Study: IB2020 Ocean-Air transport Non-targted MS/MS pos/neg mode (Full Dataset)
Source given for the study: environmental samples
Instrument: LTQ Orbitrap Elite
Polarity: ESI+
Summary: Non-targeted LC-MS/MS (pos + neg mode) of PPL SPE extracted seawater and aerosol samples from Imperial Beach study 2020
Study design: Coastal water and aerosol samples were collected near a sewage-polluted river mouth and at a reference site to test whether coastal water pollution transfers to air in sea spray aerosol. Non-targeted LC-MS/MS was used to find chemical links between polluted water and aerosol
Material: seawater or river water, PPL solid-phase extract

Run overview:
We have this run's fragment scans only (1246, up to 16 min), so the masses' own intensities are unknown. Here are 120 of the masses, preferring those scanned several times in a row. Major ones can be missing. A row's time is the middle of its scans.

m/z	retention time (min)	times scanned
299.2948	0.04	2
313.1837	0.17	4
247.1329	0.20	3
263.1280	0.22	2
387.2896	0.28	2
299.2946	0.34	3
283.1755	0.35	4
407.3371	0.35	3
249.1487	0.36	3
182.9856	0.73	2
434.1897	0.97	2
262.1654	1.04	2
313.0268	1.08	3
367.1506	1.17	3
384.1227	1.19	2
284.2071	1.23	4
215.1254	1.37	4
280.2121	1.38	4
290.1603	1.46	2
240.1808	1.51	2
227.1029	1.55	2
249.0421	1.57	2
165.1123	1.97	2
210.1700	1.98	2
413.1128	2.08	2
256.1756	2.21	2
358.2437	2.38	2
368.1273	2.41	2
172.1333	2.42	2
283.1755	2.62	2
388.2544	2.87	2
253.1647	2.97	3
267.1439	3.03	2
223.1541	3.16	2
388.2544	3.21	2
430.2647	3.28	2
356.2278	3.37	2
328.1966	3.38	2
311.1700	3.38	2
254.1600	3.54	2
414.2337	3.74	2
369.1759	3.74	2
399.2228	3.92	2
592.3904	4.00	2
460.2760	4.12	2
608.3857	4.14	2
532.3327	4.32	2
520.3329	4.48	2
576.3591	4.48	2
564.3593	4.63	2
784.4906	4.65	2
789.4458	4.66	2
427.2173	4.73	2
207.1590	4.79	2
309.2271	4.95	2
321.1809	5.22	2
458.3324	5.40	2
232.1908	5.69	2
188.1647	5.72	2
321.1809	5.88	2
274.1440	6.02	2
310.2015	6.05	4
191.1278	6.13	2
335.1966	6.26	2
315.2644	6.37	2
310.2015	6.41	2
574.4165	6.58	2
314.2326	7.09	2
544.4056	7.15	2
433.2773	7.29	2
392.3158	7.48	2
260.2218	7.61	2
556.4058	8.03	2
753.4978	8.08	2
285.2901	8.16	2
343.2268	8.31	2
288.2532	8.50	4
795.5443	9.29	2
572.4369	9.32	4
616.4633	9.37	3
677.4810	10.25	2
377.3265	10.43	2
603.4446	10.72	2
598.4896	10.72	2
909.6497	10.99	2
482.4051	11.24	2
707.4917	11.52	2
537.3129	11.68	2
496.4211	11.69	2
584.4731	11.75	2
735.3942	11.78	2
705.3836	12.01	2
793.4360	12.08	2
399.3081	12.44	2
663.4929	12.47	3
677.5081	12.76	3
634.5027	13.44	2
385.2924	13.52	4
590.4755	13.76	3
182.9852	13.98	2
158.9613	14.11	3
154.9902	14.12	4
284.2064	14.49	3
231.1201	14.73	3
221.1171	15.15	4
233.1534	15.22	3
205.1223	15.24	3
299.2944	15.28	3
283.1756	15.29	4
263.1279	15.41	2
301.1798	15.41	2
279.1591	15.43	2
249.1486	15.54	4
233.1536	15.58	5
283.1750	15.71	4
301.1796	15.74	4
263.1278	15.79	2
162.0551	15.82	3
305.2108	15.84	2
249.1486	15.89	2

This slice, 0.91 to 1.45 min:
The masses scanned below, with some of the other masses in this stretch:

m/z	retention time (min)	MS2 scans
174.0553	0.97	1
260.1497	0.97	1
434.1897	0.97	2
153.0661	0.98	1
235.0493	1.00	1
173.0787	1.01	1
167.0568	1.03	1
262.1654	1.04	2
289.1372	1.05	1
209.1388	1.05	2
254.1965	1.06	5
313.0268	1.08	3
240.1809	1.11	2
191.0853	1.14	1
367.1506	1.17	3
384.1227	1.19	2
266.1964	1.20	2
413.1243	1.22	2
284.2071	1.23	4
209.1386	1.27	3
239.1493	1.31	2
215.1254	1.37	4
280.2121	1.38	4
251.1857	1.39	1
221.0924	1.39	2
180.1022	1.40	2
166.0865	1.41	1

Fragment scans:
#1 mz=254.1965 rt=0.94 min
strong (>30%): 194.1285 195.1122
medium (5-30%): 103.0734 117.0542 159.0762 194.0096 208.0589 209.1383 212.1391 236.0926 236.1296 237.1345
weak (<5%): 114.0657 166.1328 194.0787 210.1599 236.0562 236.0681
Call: Tentative composition C11H28NO5+. This scan alone may not settle the call.

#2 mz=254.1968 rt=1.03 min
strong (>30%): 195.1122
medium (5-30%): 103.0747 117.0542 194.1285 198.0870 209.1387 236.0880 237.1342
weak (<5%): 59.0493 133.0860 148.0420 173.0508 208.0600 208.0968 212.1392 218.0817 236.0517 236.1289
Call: Tentative composition C11H28NO5+. This scan alone may not settle the call.

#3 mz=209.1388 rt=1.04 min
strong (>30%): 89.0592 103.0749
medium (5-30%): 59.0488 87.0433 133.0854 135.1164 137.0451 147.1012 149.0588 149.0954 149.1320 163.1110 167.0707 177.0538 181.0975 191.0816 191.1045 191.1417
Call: Tentatively COCCOCCOCCOCCO or a related isomer (C9H20O5, [M+H]+). Class: Organooxygen compounds.
Peak formulas, by exact mass:
- 59.0488 C3H7O+ (C6H14O4 lost)
- 87.0433 C4H7O2+
- 89.0592 C4H9O2+ (C5H12O3 lost)
- 103.0749 C5H11O2+ (C4H10O3 lost)
- 133.0854 C6H13O3+ (C3H8O2 lost)
- 147.1012 C7H15O3+ (C2H6O2 lost)
Ranked candidates for C9H20O5 [M+H]+:
- 0.32 COCCOCCOCCOCCO
- 0.68 not listed

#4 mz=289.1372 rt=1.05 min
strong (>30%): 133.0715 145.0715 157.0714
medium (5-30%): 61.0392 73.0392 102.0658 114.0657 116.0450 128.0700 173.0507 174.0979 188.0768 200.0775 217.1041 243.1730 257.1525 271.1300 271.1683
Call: Composition C8H17N8O4+; not identified further.
Peak formulas, by exact mass:
- 73.0392 C2H5N2O+
- 102.0658 C3H8N3O+ (C5H9N5O3 lost)
- 114.0657 C4H8N3O+ (C4H9N5O3 lost)
- 116.0450 C3H6N3O2+ (C5H11N5O2 lost)
- 145.0715 C4H9N4O2+ (C4H8N4O2 lost)
- 157.0714 C5H9N4O2+ (C3H8N4O2 lost)
- 174.0979 C5H12N5O2+ (C3H5N3O2 lost)
- 188.0768 C5H10N5O3+ (C3H7N3O lost)
- 200.0775 C6H10N5O3+ (C2H7N3O lost)
- 217.1041 C6H13N6O3+ (C2H4N2O lost)

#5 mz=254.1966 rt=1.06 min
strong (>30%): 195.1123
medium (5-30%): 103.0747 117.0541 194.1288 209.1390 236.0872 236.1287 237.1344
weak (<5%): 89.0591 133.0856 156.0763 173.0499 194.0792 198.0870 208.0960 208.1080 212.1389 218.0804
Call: Tentative composition C11H28NO5+. This scan alone may not settle the call.

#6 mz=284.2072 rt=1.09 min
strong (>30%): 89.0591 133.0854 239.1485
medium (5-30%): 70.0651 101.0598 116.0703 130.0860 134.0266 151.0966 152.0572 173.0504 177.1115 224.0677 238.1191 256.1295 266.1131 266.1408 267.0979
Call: Likely formula C12H26O6 ([M+NH4]+, ion C12H30NO6+). Class: Organooxygen compounds. This scan alone may not settle the call.
Peak formulas, by exact mass:
- 89.0591 C4H9O2+
- 101.0598 C5H9O2+
- 133.0854 C6H13O3+
- 151.0966 C6H15O4+ (C6H15NO2 lost)
- 239.1485 C10H23O6+ (C2H7N lost)
Ranked candidates for C12H26O6 [M+NH4]+:
- 0.49 3,6,9,12,15-Pentaoxaheptadecan-1-ol, CCOCCOCCOCCOCCOCCO
- 0.51 not listed

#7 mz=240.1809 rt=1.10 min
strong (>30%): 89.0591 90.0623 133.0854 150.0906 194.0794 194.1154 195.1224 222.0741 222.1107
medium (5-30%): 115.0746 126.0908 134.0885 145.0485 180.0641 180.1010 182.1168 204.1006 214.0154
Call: Composition C10H26NO5+; not identified further. This scan alone may not settle the call.

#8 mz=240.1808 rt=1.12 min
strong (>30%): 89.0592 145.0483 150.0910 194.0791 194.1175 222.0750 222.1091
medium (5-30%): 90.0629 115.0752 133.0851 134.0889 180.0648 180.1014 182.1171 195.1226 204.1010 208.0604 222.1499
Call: Composition C10H26NO5+; not identified further. This scan alone may not settle the call.

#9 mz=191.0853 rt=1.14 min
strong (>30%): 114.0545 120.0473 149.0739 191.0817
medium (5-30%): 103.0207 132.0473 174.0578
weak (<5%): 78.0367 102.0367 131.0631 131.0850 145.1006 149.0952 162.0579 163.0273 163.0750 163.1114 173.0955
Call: Precursor loses NH3 to 174.0578, C2H2O to 149.0739. Candidate ion formulas, none certain: C7H15N2O2S+ 0.84. The first would be C7H14N2O2S as [M+H]+. Assuming C7H15N2O2S+: peaks explained: 174.0578 C7H12NO2S+, 162.0579 C6H12NO2S+, 149.0739 C5H13N2OS+, 132.0473 C5H10NOS+, 131.0631 C5H11N2S+, 120.0473 C4H10NOS+, 114.0545 C5H8NO2+, 103.0207 C4H7OS+, 102.0367 C4H8NS+, 78.0367 C2H8NS+. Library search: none.

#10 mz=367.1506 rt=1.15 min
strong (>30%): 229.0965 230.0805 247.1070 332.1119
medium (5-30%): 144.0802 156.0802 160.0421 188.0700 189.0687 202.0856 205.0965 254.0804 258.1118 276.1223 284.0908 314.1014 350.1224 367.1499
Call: [M+H]+ of C17H22N2O7; probably 1-beta-D-Glucopyranosyl-L-tryptophan, NC(Cc1cn(C2OC(CO)C(O)C(O)C2O)c2ccccc12)C(=O)O or a near isomer.
Peak formulas, by exact mass:
- 144.0802 C10H10N+
- 156.0802 C11H10N+
- 188.0700 C11H10NO2+ (C6H13NO5 lost)
- 189.0687 C15H9+
- 202.0856 C12H12NO2+ (C5H11NO5 lost)
- 205.0965 C11H13N2O2+ (C6H10O5 lost)
- 229.0965 C13H13N2O2+ (C4H10O5 lost)
- 230.0805 C13H12NO3+ (C4H11NO4 lost)
- 247.1070 C13H15N2O3+ (C4H8O4 lost)
- 254.0804 C15H12NO3+
- 258.1118 C15H16NO3+ (C2H7NO4 lost)
- 276.1223 C15H18NO4+ (C2H5NO3 lost)
- 284.0908 C16H14NO4+
- 314.1014 C17H16NO5+ (2 H2O + NH3 lost)
- 332.1119 C17H18NO6+ (H2O + NH3 lost)
- 350.1224 C17H20NO7+ (NH3 lost)
- 367.1499 C17H23N2O7+ precursor

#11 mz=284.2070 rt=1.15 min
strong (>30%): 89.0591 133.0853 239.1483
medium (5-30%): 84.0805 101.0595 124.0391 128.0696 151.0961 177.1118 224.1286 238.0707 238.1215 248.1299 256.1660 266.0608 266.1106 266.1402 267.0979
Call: Likely formula C12H26O6 ([M+NH4]+, ion C12H30NO6+). Class: Organooxygen compounds. This scan alone may not settle the call.
Peak formulas, by exact mass:
- 89.0591 C4H9O2+
- 101.0595 C5H9O2+
- 133.0853 C6H13O3+
- 151.0961 C6H15O4+ (C6H15NO2 lost)
- 239.1483 C10H23O6+ (C2H7N lost)
Ranked candidates for C12H26O6 [M+NH4]+:
- 0.49 3,6,9,12,15-Pentaoxaheptadecan-1-ol, CCOCCOCCOCCOCCOCCO
- 0.51 not listed

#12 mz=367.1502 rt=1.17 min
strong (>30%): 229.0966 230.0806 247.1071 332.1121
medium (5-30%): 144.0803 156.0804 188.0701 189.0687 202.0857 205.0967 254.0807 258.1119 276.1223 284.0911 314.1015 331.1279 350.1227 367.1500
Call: [M+H]+ of C17H22N2O7; probably 1-beta-D-Glucopyranosyl-L-tryptophan, NC(Cc1cn(C2OC(CO)C(O)C(O)C2O)c2ccccc12)C(=O)O or a near isomer.
Peak formulas, by exact mass:
- 144.0803 C10H10N+
- 156.0804 C11H10N+
- 188.0701 C11H10NO2+ (C6H13NO5 lost)
- 189.0687 C15H9+
- 202.0857 C12H12NO2+ (C5H11NO5 lost)
- 205.0967 C11H13N2O2+ (C6H10O5 lost)
- 229.0966 C13H13N2O2+ (C4H10O5 lost)
- 230.0806 C13H12NO3+ (C4H11NO4 lost)
- 247.1071 C13H15N2O3+ (C4H8O4 lost)
- 254.0807 C15H12NO3+
- 258.1119 C15H16NO3+ (C2H7NO4 lost)
- 276.1223 C15H18NO4+ (C2H5NO3 lost)
- 284.0911 C16H14NO4+
- 314.1015 C17H16NO5+ (2 H2O + NH3 lost)
- 331.1279 C17H19N2O5+ (2 H2O lost)
- 332.1121 C17H18NO6+ (H2O + NH3 lost)
- 350.1227 C17H20NO7+ (NH3 lost)
- 367.1500 C17H23N2O7+ precursor

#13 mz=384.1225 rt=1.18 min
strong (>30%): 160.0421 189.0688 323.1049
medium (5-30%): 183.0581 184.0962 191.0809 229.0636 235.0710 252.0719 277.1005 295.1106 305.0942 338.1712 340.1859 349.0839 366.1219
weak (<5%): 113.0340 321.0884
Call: Tentatively amoxicilloic acid, CC1(C)SC(C(NC(=O)C(N)c2ccc(O)cc2)C(=O)O)NC1C(=O)O or a related isomer (C16H21N3O6S, [M+H]+). Class: Carboxylic acids and derivatives.
Peak formulas, by exact mass:
- 113.0340 C4H5N2O2+
- 160.0421 C6H10NO2S+
- 183.0581 C8H11N2OS+
- 184.0962 C9H14NO3+
- 191.0809 C10H11N2O2+ (C6H11NO4S lost)
- 229.0636 C9H13N2O3S+ (C7H9NO3 lost)
- 235.0710 C11H11N2O4+ (C5H11NO2S lost)
- 295.1106 C14H19N2O3S+ (C2H3NO3 lost)
- 305.0942 C15H17N2O3S+ (CH5NO3 lost)
- 321.0884 C15H17N2O4S+ (CH5NO2 lost)
- 323.1049 C15H19N2O4S+ (CH3NO2 lost)
- 349.0839 C16H17N2O5S+ (H2O + NH3 lost)

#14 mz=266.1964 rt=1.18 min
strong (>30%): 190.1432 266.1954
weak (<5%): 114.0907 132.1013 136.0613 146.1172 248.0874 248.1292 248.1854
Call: Likely formula C12H27NO5 ([M+H]+, ion C12H28NO5+).
Peak formulas, by exact mass:
- 114.0907 C6H12NO+
- 132.1013 C6H14NO2+ (C6H14O3 lost)
- 190.1432 C9H20NO3+ (C3H8O2 lost)
- 248.1854 C12H26NO4+ (H2O lost)
- 266.1954 C12H28NO5+ precursor
Ranked candidates for C12H27NO5 [M+H]+:
- 0.15 CC(O)COCCN(CCO)CCOCC(C)O (in silico)
- 0.05 OCCCOCCN(CCO)CCOCCCO (in silico)
- 0.80 not listed

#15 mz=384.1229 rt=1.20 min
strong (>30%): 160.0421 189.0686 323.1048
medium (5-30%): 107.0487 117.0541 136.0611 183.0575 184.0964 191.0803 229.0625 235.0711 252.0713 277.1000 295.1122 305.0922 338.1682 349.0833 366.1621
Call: Tentatively amoxicilloic acid, CC1(C)SC(C(NC(=O)C(N)c2ccc(O)cc2)C(=O)O)NC1C(=O)O or a related isomer (C16H21N3O6S, [M+H]+). Class: Carboxylic acids and derivatives.
Peak formulas, by exact mass:
- 107.0487 C7H7O+
- 117.0541 C5H9O3+
- 160.0421 C6H10NO2S+
- 183.0575 C8H11N2OS+
- 184.0964 C9H14NO3+
- 191.0803 C10H11N2O2+ (C6H11NO4S lost)
- 229.0625 C9H13N2O3S+ (C7H9NO3 lost)
- 235.0711 C11H11N2O4+ (C5H11NO2S lost)
- 252.0713 C15H12N2S+•
- 277.1000 C14H17N2O2S+ (C2H5NO4 lost)
- 305.0922 C12H19NO6S+•
- 323.1048 C15H19N2O4S+ (CH3NO2 lost)
- 349.0833 C16H17N2O5S+ (H2O + NH3 lost)

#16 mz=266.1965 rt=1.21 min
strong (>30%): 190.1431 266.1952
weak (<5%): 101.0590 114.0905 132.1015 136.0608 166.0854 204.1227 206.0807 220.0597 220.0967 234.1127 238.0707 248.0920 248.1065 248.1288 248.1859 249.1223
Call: Tentative composition C12H28NO5+. This spectrum alone may not be enough to confirm it.
Peak formulas, by exact mass:
- 190.1431 C9H20NO3+ (C3H8O2 lost)
- 266.1952 C12H28NO5+ precursor

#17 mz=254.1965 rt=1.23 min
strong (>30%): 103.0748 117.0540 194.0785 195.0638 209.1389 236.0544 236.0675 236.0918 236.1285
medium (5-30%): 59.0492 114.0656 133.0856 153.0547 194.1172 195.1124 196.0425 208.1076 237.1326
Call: Tentative composition C11H28NO5+. This scan alone may not settle the call.

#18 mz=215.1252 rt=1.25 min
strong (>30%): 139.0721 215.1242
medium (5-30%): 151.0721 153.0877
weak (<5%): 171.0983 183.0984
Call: Tentatively 2-N,4-N-bis(methoxymethyl)-1,3,5-triazine-2,4,6-triamine, COCNc1nc(N)nc(NCOC)n1 or a related isomer (C7H14N6O2, [M+H]+).

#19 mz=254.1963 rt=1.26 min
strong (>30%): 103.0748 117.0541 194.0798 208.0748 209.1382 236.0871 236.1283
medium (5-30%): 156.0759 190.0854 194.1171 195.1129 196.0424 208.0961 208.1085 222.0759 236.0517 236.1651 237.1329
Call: Tentative composition C11H28NO5+. This scan alone may not settle the call.

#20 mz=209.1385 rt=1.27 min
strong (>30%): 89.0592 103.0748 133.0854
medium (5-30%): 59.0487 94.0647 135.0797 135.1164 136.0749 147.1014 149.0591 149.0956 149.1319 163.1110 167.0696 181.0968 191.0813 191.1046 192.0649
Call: Candidate ion formulas, none certain: C9H21O5+ 0.66. The first would be C9H20O5 as [M+H]+. Assuming C9H21O5+: fragment formulas: 147.1014 C7H15O3+, 133.0854 C6H13O3+, 103.0748 C5H11O2+, 89.0592 C4H9O2+, 59.0487 C3H7O+. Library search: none.

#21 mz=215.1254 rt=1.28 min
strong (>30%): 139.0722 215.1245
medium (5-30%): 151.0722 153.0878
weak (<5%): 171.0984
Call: Tentatively 2-N,4-N-bis(methoxymethyl)-1,3,5-triazine-2,4,6-triamine, COCNc1nc(N)nc(NCOC)n1 or a related isomer (C7H14N6O2, [M+H]+).

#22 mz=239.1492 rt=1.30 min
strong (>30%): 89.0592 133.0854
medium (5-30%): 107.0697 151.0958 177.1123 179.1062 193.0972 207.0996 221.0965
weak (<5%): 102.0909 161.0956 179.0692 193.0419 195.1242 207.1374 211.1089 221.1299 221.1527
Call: Likely formula C10H22O6 ([M+H]+, ion C10H23O6+). This scan alone may not settle the call.
Peak formulas, by exact mass:
- 89.0592 C4H9O2+ (C6H14O4 lost)
- 107.0697 C4H11O3+ (C6H12O3 lost)
- 133.0854 C6H13O3+ (C4H10O3 lost)
- 151.0958 C6H15O4+ (C4H8O2 lost)
- 177.1123 C8H17O4+ (C2H6O2 lost)
Ranked candidates for C10H22O6 [M+H]+:
- 0.34 pentaethylene glycol, OCCOCCOCCOCCOCCO
- 0.66 not listed

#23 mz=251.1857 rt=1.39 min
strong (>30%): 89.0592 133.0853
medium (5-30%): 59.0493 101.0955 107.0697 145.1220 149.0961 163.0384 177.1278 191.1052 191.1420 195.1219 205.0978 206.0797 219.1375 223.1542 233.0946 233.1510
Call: Tentatively Tetraethyleneglycol monobutyl ether, CCCCOCCOCCOCCOCCO or a related isomer (C12H26O5, [M+H]+). Class: Organooxygen compounds.
Peak formulas, by exact mass:
- 59.0493 C3H7O+ (C9H20O4 lost)
- 89.0592 C4H9O2+ (C8H18O3 lost)
- 101.0955 C6H13O+ (C6H14O4 lost)
- 107.0697 C4H11O3+ (C8H16O2 lost)
- 133.0853 C6H13O3+ (C6H14O2 lost)
- 145.1220 C8H17O2+ (C4H10O3 lost)
- 149.0961 C10H13O+
- 195.1219 C8H19O5+ (C4H8 lost)
Ranked candidates for C12H26O5 [M+H]+:
- 0.22 Tetraethyleneglycol monobutyl ether, CCCCOCCOCCOCCOCCO
- 0.78 not listed

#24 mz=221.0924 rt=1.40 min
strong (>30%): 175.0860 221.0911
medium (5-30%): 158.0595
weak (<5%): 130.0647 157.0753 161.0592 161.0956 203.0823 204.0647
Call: Tentatively Oxindolylalanine, NC(CC1C(=O)Nc2ccccc21)C(=O)O (C11H12N2O3, [M+H]+).
Peak formulas, by exact mass:
- 158.0595 C10H8NO+ (CH5NO2 lost)
- 175.0860 C10H11N2O+ (CH2O2 lost)
- 204.0647 C11H10NO3+ (NH3 lost)
- 221.0911 C11H13N2O3+ precursor
Ranked candidates for C11H12N2O3 [M+H]+:
- 0.62 Oxindolylalanine, NC(CC1C(=O)Nc2ccccc21)C(=O)O
- 0.04 O=C(O)C1CC2c3ccccc3NOC2N1
- 0.04 2-(3-amino-2-oxo-3,4-dihydro-1H-quinolin-4-yl)acetic acid, NC1C(=O)Nc2ccccc2C1CC(=O)O
- 0.03 O=C(O)C1CC2(O)c3ccccc3NC2N1
- 0.27 not listed

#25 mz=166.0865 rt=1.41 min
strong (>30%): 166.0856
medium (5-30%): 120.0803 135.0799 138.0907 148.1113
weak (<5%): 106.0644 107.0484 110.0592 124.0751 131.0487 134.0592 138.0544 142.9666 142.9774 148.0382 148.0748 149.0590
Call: Composition C9H12NO2+; not identified further. This scan alone may not settle the call.
Peak formulas, by exact mass:
- 107.0484 C7H7O+ (C2H5NO lost)
- 120.0803 C8H10N+ (CH2O2 lost)
- 124.0751 C7H10NO+ (C2H2O lost)
- 131.0487 C9H7O+ (H2O + NH3 lost)
- 134.0592 C8H8NO+ (CH4O lost)
- 138.0544 C7H8NO2+ (C2H4 lost)
- 138.0907 C8H12NO+ (CO lost)
- 148.0748 C9H10NO+ (H2O lost)
- 149.0590 C9H9O2+ (NH3 lost)
- 166.0856 C9H12NO2+ precursor

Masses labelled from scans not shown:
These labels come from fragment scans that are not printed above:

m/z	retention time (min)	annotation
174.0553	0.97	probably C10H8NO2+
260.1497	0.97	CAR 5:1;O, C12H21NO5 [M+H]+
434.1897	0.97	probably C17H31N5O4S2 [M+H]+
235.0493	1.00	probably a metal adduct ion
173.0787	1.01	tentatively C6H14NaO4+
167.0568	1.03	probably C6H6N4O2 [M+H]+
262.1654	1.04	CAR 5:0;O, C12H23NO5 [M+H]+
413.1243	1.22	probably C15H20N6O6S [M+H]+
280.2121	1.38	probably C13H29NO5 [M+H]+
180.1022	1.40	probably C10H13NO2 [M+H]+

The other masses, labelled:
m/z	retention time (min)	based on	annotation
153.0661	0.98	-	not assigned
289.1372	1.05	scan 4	C8H17N8O4+
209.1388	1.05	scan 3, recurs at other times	tentatively COCCOCCOCCOCCO or an isomer, C9H20O5 [M+H]+, usually a lab contaminant (perhaps background, or a peak's tail)
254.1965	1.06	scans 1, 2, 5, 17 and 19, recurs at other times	tentatively C11H28NO5+ (perhaps background, or a peak's tail)
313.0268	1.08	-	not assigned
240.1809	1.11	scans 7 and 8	probably C10H26NO5+
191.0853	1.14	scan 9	not assigned
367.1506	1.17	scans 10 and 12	likely 1-beta-D-Glucopyranosyl-L-tryptophan or an isomer, C17H22N2O7 [M+H]+
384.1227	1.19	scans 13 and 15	tentatively amoxicilloic acid or an isomer, C16H21N3O6S [M+H]+
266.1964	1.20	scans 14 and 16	probably C12H27NO5 [M+H]+
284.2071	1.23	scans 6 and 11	probably C12H26O6 [M+NH4]+
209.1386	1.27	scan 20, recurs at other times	not assigned (perhaps background, or a peak's tail)
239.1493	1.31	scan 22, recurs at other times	probably C10H22O6 [M+H]+ (perhaps background, or a peak's tail)
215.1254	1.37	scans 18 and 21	tentatively 2-N,4-N-bis(methoxymethyl)-1,3,5-triazine-2,4,6-triamine or an isomer, C7H14N6O2 [M+H]+, usually a lab contaminant
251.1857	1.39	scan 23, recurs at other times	tentatively Tetraethyleneglycol monobutyl ether or an isomer, C12H26O5 [M+H]+, usually a lab contaminant (perhaps background, or a peak's tail)
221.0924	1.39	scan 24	tentatively Oxindolylalanine, C11H12N2O3 [M+H]+
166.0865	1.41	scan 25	probably C9H12NO2+